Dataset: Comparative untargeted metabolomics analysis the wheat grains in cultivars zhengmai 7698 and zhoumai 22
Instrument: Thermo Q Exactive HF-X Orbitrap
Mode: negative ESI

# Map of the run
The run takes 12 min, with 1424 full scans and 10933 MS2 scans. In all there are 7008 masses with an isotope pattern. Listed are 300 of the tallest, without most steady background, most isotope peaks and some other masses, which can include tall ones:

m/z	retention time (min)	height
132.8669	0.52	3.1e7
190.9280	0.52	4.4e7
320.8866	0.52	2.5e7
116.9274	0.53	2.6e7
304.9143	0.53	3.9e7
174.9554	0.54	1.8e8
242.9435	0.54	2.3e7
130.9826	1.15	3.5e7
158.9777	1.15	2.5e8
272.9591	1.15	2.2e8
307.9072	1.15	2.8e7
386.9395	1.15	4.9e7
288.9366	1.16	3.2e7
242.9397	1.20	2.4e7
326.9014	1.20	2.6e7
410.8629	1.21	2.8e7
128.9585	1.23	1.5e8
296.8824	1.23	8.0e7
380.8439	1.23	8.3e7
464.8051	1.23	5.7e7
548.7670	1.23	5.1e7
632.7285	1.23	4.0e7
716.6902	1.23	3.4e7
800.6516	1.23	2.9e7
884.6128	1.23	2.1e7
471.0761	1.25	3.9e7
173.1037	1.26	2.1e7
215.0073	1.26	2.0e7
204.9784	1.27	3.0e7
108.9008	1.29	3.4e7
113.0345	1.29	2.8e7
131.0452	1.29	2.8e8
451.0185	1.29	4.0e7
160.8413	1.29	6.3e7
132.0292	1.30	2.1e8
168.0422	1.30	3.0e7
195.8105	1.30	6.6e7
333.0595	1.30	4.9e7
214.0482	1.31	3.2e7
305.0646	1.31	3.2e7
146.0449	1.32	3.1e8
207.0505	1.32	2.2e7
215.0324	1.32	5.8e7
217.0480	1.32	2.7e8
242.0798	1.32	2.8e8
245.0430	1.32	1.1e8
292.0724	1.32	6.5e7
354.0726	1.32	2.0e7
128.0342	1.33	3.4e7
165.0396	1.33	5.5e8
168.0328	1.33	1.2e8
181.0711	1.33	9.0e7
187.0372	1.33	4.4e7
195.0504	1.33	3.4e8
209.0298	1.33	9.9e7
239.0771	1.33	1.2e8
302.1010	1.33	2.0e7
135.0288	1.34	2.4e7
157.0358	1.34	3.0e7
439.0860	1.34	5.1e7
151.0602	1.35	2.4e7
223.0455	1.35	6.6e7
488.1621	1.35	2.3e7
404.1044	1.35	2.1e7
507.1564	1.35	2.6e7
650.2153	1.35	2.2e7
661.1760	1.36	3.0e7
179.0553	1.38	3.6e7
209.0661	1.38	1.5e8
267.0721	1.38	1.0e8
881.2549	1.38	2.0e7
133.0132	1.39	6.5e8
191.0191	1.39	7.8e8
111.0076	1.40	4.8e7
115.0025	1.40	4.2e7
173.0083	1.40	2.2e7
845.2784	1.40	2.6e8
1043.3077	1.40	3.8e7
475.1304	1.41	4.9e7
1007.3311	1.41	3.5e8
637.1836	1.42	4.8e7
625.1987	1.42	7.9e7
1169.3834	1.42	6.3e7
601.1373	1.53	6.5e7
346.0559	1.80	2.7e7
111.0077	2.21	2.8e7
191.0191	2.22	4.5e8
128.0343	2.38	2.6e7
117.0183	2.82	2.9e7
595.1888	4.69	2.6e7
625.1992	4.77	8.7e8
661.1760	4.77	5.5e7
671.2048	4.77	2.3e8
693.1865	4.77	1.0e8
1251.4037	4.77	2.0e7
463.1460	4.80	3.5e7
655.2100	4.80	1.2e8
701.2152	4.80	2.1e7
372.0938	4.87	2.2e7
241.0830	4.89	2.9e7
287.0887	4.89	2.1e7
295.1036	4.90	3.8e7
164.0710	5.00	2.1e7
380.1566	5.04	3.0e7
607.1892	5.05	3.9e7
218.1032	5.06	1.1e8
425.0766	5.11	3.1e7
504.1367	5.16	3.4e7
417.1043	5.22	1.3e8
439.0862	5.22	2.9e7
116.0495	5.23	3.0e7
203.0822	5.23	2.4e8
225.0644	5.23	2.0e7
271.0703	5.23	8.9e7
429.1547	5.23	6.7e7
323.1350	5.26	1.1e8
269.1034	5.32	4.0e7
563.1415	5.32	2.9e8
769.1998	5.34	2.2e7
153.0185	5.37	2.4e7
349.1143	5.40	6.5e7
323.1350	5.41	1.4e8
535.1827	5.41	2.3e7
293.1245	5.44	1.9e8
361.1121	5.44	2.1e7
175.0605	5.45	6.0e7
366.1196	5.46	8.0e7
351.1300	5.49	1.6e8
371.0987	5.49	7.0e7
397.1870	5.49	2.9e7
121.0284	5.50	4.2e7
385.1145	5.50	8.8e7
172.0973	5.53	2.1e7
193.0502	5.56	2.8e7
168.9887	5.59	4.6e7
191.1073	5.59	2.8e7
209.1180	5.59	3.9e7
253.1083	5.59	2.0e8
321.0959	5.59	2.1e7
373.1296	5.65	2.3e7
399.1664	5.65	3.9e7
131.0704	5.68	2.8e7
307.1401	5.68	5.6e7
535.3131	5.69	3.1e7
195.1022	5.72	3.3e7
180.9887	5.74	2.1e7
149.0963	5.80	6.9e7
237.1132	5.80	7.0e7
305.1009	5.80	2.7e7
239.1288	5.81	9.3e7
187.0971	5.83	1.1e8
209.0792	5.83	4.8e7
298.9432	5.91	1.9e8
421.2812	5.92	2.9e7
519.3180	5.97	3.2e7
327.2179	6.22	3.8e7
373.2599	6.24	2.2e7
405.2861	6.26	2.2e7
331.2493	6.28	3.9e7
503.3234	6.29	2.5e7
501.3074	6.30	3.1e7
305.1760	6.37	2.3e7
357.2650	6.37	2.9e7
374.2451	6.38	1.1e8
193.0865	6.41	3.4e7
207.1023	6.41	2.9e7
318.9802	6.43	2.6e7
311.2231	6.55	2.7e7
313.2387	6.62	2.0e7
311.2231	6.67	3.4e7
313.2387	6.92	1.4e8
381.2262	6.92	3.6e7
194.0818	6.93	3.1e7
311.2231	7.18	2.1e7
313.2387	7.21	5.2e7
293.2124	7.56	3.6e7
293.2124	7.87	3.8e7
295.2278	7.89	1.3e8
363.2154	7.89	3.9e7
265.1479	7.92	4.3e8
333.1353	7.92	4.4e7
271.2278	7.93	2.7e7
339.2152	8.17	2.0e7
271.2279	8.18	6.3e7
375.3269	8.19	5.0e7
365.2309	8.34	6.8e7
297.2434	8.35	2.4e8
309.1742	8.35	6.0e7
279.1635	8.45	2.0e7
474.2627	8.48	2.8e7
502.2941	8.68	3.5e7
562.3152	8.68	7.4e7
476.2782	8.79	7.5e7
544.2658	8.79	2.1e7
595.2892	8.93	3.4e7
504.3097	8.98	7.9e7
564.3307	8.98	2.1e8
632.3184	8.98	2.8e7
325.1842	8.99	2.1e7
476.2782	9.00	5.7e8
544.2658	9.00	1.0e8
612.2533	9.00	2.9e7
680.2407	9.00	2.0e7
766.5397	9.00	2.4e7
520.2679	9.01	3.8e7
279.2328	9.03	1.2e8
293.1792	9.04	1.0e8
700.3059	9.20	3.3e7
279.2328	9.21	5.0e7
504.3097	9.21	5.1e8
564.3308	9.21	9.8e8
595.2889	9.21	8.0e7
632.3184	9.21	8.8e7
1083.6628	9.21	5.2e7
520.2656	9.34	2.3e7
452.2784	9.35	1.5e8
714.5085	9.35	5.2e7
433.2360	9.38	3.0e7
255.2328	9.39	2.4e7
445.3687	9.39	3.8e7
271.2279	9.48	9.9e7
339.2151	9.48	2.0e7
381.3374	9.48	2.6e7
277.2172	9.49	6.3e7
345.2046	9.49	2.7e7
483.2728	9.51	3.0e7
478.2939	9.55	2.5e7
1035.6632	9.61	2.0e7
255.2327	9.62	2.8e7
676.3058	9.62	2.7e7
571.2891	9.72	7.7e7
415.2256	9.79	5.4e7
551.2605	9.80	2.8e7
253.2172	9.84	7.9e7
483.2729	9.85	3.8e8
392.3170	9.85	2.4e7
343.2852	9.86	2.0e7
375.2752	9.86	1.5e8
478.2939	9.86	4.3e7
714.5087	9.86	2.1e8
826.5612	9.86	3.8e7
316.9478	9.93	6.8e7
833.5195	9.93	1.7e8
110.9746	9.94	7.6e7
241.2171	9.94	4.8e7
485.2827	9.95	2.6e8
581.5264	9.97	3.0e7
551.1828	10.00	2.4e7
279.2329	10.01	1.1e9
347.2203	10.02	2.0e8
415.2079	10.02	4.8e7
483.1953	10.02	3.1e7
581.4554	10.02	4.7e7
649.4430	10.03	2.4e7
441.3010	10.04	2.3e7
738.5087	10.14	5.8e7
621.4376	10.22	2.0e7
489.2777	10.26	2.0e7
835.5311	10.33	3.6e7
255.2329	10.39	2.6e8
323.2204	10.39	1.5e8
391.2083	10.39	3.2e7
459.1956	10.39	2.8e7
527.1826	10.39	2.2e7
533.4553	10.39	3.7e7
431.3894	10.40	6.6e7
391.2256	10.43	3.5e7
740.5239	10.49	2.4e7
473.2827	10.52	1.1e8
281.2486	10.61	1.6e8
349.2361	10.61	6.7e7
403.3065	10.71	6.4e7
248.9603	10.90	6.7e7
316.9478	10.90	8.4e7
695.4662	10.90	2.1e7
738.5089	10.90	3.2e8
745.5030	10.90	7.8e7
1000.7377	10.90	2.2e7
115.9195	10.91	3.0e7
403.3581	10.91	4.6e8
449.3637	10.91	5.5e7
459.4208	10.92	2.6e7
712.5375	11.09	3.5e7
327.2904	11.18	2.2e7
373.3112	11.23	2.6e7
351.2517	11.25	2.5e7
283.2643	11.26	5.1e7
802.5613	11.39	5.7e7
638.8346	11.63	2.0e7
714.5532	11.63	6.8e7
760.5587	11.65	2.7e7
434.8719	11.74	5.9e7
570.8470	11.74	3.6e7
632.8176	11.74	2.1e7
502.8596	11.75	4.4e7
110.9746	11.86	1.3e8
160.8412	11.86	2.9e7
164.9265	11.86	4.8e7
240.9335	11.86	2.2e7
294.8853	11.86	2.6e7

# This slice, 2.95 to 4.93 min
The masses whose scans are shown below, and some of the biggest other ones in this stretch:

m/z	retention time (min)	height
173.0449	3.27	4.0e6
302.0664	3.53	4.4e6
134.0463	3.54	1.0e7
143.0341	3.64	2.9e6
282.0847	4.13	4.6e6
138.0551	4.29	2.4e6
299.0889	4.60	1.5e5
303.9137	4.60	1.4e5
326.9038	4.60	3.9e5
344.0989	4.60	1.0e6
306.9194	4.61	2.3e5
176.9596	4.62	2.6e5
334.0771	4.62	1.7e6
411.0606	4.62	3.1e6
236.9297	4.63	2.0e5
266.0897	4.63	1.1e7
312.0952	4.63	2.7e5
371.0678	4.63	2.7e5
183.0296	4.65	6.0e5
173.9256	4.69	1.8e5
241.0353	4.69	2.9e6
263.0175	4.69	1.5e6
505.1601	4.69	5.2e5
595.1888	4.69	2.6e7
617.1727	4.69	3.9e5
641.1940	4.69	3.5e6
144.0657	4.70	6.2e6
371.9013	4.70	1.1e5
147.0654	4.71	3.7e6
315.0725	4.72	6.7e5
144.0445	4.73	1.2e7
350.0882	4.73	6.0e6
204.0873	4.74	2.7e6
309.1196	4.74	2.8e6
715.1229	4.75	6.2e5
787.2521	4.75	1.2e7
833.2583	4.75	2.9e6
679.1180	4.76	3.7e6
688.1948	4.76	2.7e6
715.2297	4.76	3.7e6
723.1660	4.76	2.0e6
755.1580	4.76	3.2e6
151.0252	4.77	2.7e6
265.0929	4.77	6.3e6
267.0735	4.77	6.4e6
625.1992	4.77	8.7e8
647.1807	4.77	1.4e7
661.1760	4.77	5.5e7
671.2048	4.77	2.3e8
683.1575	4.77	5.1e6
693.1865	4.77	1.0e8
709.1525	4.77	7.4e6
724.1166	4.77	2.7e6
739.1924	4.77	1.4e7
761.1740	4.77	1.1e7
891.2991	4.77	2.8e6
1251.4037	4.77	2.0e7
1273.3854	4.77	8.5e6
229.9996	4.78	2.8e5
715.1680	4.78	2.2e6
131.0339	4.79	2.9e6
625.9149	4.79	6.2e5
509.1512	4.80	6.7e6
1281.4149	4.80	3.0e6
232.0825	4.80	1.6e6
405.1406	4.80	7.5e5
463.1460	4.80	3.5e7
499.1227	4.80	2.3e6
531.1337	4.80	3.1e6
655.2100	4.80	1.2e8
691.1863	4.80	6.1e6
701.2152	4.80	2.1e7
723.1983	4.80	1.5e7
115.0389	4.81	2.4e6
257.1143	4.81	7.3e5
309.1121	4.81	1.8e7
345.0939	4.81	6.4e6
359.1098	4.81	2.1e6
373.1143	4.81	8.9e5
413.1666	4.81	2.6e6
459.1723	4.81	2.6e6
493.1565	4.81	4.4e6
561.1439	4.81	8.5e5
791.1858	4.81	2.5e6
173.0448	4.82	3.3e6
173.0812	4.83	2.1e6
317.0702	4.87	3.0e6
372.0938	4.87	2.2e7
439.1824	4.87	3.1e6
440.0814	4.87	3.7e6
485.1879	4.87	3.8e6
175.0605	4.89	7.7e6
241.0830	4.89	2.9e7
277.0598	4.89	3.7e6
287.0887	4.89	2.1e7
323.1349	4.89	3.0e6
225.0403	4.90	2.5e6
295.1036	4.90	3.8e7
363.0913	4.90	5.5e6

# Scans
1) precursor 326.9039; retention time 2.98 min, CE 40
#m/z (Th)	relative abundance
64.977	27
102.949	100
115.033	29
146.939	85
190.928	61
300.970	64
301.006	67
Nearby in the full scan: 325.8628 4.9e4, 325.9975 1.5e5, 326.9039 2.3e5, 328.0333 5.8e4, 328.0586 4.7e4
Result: Likely inorganic or metal-containing ion. Estimated probability 0.80.

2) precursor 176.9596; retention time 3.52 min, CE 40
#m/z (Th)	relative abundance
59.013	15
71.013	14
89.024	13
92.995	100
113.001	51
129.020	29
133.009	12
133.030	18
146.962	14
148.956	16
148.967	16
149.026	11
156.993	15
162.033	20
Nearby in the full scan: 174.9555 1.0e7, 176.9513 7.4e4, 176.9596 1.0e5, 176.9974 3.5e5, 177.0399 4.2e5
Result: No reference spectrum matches. No confident formula. The spectrum may be mixed.

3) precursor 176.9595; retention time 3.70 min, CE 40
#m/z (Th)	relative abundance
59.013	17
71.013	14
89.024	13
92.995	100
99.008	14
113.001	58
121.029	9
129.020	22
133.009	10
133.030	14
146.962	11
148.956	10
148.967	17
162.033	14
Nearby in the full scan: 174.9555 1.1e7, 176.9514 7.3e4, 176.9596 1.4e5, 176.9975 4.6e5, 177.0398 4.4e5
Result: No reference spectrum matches. No confident formula. The spectrum may be mixed.

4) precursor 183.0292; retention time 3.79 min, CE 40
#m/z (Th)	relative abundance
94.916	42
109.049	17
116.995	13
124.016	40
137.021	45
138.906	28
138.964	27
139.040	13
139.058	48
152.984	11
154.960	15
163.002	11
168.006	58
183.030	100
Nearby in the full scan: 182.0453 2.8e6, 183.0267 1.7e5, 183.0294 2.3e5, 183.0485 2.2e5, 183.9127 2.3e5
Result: Ion formula probably C8H7O5-. A better scan would help confirm this. The spectrum may be mixed.

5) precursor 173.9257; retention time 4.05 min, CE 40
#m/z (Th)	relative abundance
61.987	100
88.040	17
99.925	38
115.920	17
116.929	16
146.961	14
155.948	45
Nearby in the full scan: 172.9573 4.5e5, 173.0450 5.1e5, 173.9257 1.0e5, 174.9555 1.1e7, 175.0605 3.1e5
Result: Likely inorganic or metal-containing ion. Estimated probability 0.80. The spectrum may be mixed.

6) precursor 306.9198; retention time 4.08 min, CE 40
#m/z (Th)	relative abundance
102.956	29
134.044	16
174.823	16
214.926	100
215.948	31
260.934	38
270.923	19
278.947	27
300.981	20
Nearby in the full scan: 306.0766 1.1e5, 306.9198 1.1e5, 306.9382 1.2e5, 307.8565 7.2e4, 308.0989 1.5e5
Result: Likely inorganic or metal-containing ion. Estimated probability 0.80. The spectrum may be mixed.

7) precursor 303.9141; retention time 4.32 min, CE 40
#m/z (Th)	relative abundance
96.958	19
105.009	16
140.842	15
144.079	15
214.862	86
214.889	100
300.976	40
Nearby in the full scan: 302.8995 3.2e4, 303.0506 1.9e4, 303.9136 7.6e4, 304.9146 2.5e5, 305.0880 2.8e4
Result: Likely inorganic or metal-containing ion. Estimated probability 0.65.

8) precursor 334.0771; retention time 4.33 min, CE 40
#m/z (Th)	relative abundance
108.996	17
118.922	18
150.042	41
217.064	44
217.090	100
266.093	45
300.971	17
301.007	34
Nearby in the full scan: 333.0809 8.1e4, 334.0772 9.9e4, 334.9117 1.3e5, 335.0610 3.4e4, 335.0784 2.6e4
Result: Ion formula probably C11H13N5NaO6-. Another ion of the same compound would help confirm this. Some main peaks are unassigned, so the spectrum may be mixed.

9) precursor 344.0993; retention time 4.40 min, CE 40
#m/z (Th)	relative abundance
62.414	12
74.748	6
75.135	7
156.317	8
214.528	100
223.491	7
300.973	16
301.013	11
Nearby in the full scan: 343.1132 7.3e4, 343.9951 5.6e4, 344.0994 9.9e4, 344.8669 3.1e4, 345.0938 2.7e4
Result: The ion is C14H18NO9-. A better scan would help confirm this. Some main peaks are unassigned, so the spectrum may be mixed.

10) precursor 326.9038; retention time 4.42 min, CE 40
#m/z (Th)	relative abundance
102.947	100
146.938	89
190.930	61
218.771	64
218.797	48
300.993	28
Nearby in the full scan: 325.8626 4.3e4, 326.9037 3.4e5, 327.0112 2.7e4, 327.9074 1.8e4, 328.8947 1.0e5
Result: Likely inorganic or metal-containing ion. Estimated probability 0.80.

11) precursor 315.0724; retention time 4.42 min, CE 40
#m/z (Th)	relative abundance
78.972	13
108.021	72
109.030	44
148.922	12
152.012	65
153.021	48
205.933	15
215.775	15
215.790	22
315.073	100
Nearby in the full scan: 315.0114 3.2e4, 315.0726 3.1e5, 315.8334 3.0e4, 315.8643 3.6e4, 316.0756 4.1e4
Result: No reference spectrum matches. Candidate ion formulas, none certain: C12H10F3N4O3- 0.12.

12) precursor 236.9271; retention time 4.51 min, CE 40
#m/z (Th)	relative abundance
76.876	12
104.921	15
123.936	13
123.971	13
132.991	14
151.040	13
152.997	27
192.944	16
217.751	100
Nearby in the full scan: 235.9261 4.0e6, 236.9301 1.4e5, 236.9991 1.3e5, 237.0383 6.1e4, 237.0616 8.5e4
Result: Likely inorganic or metal-containing ion. Estimated probability 0.65.

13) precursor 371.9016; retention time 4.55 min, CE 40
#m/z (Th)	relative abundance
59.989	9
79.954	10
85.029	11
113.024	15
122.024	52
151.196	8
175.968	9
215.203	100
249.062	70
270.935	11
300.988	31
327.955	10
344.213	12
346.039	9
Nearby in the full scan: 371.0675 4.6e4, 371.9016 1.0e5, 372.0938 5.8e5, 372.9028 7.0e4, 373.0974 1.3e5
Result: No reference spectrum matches. No confident formula. The spectrum may be mixed.

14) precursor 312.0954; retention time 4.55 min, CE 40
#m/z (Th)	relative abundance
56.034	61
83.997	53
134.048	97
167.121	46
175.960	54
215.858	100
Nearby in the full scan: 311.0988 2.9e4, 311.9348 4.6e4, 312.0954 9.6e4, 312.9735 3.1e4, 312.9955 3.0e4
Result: Ion formula probably C11H14N5O6-. Some main peaks are unassigned, so the spectrum may be mixed.

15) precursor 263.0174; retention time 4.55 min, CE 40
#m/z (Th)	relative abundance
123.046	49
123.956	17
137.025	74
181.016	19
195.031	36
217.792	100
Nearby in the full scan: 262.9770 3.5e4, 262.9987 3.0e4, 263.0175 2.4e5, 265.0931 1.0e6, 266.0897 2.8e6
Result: The ion is C10H8NaO7-. Another ion of the same compound would help confirm this.

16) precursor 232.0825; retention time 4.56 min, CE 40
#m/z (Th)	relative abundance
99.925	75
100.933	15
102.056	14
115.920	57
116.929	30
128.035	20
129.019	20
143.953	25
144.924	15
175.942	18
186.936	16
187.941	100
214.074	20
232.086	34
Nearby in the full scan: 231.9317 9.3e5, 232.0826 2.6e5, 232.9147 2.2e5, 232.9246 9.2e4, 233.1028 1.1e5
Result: Likely inorganic or metal-containing ion. Estimated probability 0.80. The spectrum may be mixed.

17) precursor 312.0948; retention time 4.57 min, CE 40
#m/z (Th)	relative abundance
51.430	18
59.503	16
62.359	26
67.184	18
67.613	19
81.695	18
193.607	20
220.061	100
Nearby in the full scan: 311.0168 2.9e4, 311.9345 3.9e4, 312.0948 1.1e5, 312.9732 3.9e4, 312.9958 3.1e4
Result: The ion is C11H14N5O6-. Another ion of the same compound would help confirm this. Some main peaks are unassigned, so the spectrum may be mixed.

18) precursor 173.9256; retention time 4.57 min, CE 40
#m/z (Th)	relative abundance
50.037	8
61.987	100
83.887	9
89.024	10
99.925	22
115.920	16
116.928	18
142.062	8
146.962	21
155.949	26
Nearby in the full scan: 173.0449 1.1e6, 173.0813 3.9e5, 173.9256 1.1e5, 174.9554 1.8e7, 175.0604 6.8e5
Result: Likely inorganic or metal-containing ion. Estimated probability 0.80. The spectrum may be mixed.

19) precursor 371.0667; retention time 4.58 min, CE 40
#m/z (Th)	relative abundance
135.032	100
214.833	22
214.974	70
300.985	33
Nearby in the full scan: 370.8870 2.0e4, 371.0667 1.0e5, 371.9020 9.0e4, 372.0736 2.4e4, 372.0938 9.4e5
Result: Likely inorganic or metal-containing ion. Estimated probability 0.65.

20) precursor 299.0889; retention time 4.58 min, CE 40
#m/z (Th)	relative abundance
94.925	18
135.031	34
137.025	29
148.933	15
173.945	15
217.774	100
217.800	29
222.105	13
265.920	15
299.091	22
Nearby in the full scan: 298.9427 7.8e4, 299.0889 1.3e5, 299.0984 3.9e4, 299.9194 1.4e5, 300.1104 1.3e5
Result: Ion formula probably C12H15N2O7-. Another ion of the same compound would help confirm this. Some main peaks are unassigned, so the spectrum may be mixed. The spectrum may be mixed.

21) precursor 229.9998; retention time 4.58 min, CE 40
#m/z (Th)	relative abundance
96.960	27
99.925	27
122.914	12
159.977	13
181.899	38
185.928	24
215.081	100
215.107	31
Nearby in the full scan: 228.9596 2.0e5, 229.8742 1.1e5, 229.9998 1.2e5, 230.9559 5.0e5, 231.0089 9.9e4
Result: Likely inorganic or metal-containing ion. Estimated probability 0.65. The spectrum may be mixed.

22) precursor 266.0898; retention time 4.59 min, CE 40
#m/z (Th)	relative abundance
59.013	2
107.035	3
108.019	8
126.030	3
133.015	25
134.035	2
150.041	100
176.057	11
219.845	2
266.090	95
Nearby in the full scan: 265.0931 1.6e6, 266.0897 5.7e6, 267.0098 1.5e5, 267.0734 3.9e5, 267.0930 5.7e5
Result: Comes out with scan 14, and together they fit one molecule, C10H13N5O4, as [M+HCOO]- there and [M-H]- here. Putatively 2'-Deoxyguanosine (C10H13N5O4, [M-H]-): N=c1nc(O)c2ncn(C3CC(O)C(CO)O3)c2[nH]1 Stereochemistry is not determined.
Fragment ions:
  108.019 = C4H2N3O-
  126.030 = C4H4N3O2-
  150.041 = C5H4N5O- from *n1cnc2c(O)nc(=N)[nH]c21
  176.057 = C7H6N5O- (C3H6O3 lost)
  266.090 = precursor

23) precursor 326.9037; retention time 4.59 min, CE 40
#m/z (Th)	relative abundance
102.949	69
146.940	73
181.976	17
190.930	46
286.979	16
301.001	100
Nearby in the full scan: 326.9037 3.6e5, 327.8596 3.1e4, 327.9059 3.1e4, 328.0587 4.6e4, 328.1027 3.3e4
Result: Likely inorganic or metal-containing ion. Estimated probability 0.80.

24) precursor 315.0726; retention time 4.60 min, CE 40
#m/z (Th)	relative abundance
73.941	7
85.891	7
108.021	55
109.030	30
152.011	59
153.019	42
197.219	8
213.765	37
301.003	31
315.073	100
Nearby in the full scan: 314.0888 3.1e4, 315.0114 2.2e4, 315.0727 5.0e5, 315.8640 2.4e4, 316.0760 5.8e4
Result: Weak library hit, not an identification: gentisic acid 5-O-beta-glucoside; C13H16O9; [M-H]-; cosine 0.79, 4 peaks. No confident formula. Neutral losses: C6H10O5 to 153.019.

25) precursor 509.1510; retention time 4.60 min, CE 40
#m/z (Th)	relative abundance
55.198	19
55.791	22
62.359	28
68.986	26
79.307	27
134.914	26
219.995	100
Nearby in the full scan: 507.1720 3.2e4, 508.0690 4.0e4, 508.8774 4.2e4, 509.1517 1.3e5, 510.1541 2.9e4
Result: The ion is C20H29O15-. A better scan would help confirm this. Some main peaks are unassigned, so the spectrum may be mixed.

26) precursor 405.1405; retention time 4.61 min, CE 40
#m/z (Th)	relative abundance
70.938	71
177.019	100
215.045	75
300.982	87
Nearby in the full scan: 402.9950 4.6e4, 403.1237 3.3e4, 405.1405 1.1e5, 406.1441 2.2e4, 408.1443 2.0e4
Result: The ion is C17H25O11-. A better scan would help confirm this. Some main peaks are unassigned, so the spectrum may be mixed.

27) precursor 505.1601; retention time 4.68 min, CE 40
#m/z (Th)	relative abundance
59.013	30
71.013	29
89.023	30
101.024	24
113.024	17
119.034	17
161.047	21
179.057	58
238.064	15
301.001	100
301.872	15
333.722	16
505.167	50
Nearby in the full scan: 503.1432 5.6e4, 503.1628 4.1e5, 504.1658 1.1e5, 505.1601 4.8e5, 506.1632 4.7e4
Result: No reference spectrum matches. No confident formula.

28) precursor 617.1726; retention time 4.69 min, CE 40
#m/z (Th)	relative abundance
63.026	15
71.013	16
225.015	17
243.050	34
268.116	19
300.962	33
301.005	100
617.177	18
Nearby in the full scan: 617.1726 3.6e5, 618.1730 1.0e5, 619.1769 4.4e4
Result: Ion formula probably C24H34NaO17-. Another ion of the same compound would help confirm this.

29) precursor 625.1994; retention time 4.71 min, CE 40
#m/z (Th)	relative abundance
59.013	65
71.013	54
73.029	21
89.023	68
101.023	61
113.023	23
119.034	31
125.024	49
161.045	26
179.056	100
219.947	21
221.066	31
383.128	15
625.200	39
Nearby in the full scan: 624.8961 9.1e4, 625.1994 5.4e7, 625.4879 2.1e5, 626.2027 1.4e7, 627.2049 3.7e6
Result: Tentatively COc1ccc(OC2OC(COC3OC(COC4OC(CO)C(O)C(O)C4O)C(O)C(O)C3O)C(O)C(O)C2O)cc1O or a related isomer (C25H38O18, [M-H]-). Estimated probability 0.51.
Fragment ions:
  59.013 = C2H3O2-
  71.013 = C3H3O2-
  73.029 = C3H5O2-
  89.023 = C3H5O3-
  101.023 = C4H5O3-
  113.023 = C5H5O3-
  119.034 = C4H7O4-
  125.024 = C6H5O3-
  161.045 = C6H9O5-
  179.056 = C6H11O6-
  625.200 = precursor

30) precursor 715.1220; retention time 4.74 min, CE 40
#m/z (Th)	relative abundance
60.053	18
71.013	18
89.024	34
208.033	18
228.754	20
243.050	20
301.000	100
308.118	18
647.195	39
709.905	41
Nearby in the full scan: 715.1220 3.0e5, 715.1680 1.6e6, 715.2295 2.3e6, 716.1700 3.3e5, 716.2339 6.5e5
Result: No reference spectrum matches. No confident formula. The spectrum may be mixed.

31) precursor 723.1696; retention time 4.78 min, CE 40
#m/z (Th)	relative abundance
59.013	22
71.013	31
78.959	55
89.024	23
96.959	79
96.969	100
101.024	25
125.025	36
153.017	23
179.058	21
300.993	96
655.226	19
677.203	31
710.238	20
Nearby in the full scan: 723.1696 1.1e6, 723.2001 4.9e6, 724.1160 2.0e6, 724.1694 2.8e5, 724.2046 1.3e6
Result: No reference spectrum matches. No confident formula. The spectrum may be mixed.

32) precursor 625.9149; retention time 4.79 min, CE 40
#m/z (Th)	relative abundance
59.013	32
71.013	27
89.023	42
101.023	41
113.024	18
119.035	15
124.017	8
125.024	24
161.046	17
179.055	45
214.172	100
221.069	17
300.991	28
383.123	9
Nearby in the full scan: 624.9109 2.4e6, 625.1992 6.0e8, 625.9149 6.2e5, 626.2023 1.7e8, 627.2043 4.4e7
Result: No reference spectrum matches. No confident formula. The spectrum may be mixed.

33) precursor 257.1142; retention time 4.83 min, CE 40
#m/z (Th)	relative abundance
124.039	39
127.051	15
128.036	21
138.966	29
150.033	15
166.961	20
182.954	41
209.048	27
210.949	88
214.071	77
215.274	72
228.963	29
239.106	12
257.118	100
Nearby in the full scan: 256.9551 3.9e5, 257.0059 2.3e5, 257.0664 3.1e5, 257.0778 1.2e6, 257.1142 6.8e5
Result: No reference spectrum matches. No confident formula. The spectrum may be mixed.

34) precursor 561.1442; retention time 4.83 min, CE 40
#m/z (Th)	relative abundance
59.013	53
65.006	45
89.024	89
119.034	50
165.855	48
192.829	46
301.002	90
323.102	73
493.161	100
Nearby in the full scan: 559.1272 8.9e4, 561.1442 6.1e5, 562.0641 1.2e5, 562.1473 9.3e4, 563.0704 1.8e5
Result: Ion formula probably C21H30NaO16-. Another ion of the same compound would help confirm this.

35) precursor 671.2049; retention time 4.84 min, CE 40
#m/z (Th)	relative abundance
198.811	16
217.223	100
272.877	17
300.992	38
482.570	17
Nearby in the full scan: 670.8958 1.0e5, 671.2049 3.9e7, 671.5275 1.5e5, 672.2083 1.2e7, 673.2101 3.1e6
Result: Comes out with scan 29, and together they fit one molecule, C25H38O18, as [M-H]- there and [M+HCOO]- here. The ion is then C26H39O20-.

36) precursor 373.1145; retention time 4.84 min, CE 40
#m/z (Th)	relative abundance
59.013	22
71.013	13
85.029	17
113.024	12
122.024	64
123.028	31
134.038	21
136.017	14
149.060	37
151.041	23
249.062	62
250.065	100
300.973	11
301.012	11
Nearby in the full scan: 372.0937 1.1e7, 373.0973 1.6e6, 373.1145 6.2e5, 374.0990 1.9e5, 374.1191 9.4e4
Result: Ion formula probably C16H21O10-. A better scan would help confirm this. The spectrum may be mixed.

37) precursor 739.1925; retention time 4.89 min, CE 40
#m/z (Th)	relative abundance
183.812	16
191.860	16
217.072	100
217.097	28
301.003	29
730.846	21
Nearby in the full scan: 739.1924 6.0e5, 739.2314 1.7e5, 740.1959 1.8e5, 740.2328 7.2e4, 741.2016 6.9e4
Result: Comes out with scan 29, and together they fit one molecule, C25H38O18, as [M-H]- there and [M+CF3COO]- here. The ion is then C27H38F3O20-.
Fragment ions:
  217.072 = C6H14FO7-

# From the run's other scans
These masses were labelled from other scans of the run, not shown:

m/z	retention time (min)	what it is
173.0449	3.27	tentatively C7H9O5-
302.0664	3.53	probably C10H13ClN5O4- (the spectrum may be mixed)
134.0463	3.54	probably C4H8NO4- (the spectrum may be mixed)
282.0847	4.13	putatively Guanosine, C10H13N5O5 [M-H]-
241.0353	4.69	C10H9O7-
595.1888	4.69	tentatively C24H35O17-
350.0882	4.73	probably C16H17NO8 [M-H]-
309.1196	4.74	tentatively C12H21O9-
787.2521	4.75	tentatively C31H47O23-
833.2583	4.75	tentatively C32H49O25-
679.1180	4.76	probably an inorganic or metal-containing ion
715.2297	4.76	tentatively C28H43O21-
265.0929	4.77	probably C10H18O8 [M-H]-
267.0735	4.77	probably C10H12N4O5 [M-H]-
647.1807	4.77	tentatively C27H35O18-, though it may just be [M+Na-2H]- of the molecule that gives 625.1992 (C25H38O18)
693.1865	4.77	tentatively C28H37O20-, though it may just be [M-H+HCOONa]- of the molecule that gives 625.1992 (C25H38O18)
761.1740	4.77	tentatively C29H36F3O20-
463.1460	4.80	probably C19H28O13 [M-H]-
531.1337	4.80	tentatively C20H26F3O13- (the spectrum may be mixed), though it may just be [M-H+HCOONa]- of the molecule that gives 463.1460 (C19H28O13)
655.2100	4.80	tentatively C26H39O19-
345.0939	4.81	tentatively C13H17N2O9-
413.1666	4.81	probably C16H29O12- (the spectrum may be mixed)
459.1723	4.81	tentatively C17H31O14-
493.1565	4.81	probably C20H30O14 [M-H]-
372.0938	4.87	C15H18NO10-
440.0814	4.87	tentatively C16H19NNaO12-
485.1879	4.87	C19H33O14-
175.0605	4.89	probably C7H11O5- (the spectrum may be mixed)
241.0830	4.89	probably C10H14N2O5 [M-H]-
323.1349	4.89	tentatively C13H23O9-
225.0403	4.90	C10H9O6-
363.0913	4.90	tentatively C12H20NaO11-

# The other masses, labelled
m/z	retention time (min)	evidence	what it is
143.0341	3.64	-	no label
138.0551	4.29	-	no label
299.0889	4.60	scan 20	tentatively C12H15N2O7- (the spectrum may be mixed)
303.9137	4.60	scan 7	probably an inorganic or metal-containing ion
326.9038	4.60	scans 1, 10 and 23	probably an inorganic or metal-containing ion
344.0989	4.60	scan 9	probably C14H18NO9- (the spectrum may be mixed)
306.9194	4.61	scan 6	probably an inorganic or metal-containing ion
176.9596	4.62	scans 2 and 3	no label
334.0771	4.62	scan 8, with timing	probably [M-H+HCOONa]- of the molecule that gives 266.0897 (putatively 2'-Deoxyguanosine)
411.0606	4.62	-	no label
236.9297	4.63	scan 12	probably an inorganic or metal-containing ion
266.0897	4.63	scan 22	putatively 2'-Deoxyguanosine, C10H13N5O4 [M-H]-
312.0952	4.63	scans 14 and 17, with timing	probably [M+HCOO]- of the molecule that gives 266.0897 (putatively 2'-Deoxyguanosine)
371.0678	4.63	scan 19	probably an inorganic or metal-containing ion
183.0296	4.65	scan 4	tentatively C8H7O5- (the spectrum may be mixed)
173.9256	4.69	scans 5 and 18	probably an inorganic or metal-containing ion
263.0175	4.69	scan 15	probably C10H8NaO7-
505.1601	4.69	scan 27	no label
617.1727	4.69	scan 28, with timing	probably [M+Na-2H]- of the molecule that gives 595.1888 (tentatively C24H36O17)
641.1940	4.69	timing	probably [M+HCOO]- of the molecule that gives 595.1888 (tentatively C24H36O17)
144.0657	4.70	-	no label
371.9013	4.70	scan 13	no label
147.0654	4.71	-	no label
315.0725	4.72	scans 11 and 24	no label
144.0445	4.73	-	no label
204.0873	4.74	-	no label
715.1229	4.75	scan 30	no label
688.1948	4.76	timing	probably [M+NO3]- of the molecule that gives 625.1992 (C25H38O18)
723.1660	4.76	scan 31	no label
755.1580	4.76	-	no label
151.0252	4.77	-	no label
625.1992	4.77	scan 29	tentatively COc1ccc(OC2OC(COC3OC(COC4OC(CO)C(O)C(O)C4O)C(O)C(O)C3O)C(O)C(O)C2O)cc1O or an isomer, C25H38O18 [M-H]-
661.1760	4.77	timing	probably [M+Cl]- of the molecule that gives 625.1992 (C25H38O18)
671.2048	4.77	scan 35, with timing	probably [M+HCOO]- of the molecule that gives 625.1992 (C25H38O18)
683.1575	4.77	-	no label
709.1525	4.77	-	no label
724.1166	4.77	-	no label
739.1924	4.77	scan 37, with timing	probably [M+CF3COO]- of the molecule that gives 625.1992 (C25H38O18)
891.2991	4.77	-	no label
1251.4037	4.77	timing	probably [2M-H]- of the molecule that gives 625.1992 (C25H38O18)
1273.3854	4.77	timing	probably [2M+Na-2H]- of the molecule that gives 625.1992 (C25H38O18)
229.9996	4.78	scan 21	probably an inorganic or metal-containing ion
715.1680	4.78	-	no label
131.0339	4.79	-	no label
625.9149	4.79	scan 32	no label
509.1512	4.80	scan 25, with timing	probably [M+HCOO]- of the molecule that gives 463.1460 (C19H28O13)
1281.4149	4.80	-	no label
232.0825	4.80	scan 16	probably an inorganic or metal-containing ion
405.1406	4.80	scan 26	probably C17H25O11- (the spectrum may be mixed)
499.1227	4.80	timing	probably [M+Cl]- of the molecule that gives 463.1460 (C19H28O13)
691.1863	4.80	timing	probably [M+Cl]- of the molecule that gives 655.2100 (tentatively C26H40O19)
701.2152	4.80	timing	probably [M+HCOO]- of the molecule that gives 655.2100 (tentatively C26H40O19)
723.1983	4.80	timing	probably [M-H+HCOONa]- of the molecule that gives 655.2100 (tentatively C26H40O19)
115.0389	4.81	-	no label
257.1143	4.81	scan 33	no label
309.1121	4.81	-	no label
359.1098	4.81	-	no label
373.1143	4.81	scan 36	tentatively C16H21O10- (the spectrum may be mixed)
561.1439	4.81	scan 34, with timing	probably [M-H+HCOONa]- of the molecule that gives 493.1565 (C20H30O14)
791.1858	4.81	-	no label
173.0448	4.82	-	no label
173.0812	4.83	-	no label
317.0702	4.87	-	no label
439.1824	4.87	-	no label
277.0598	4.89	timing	probably [M+Cl]- of the molecule that gives 241.0830 (C10H14N2O5)
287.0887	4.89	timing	probably [M+HCOO]- of the molecule that gives 241.0830 (C10H14N2O5)
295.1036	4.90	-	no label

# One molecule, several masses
- At 4.63 min, 3 masses probably come from one molecule, putatively 2'-Deoxyguanosine (C10H13N5O4): 266.0897 [M-H]-, 312.0952 [M+HCOO]- and 334.0771 [M-H+HCOONa]-.
- At 4.69 min, 3 masses probably come from one molecule, C24H36O17: 595.1888 [M-H]-, 641.1940 [M+HCOO]- and 617.1727 [M+Na-2H]-.
- At 4.77 min, 7 masses probably come from one molecule, tentatively COc1ccc(OC2OC(COC3OC(COC4OC(CO)C(O)C(O)C4O)C(O)C(O)C3O)C(O)C(O)C2O)cc1O or an isomer (C25H38O18): 625.1992 [M-H]-, 671.2048 [M+HCOO]-, 661.1760 [M+Cl]-, 688.1948 [M+NO3]-, 739.1924 [M+CF3COO]-, 1251.4037 [2M-H]- and 1273.3854 [2M+Na-2H]-.
- At 4.80 min, 3 masses probably come from one molecule, C19H28O13: 463.1460 [M-H]-, 509.1512 [M+HCOO]- and 499.1227 [M+Cl]-.
- At 4.80 min, 4 masses probably come from one molecule, C26H40O19: 655.2100 [M-H]-, 701.2152 [M+HCOO]-, 691.1863 [M+Cl]- and 723.1983 [M-H+HCOONa]-.
- At 4.81 min, 2 masses probably come from one molecule, C20H30O14: 493.1565 [M-H]- and 561.1439 [M-H+HCOONa]-.
- At 4.89 min, 3 masses probably come from one molecule, C10H14N2O5: 241.0830 [M-H]-, 287.0887 [M+HCOO]- and 277.0598 [M+Cl]-.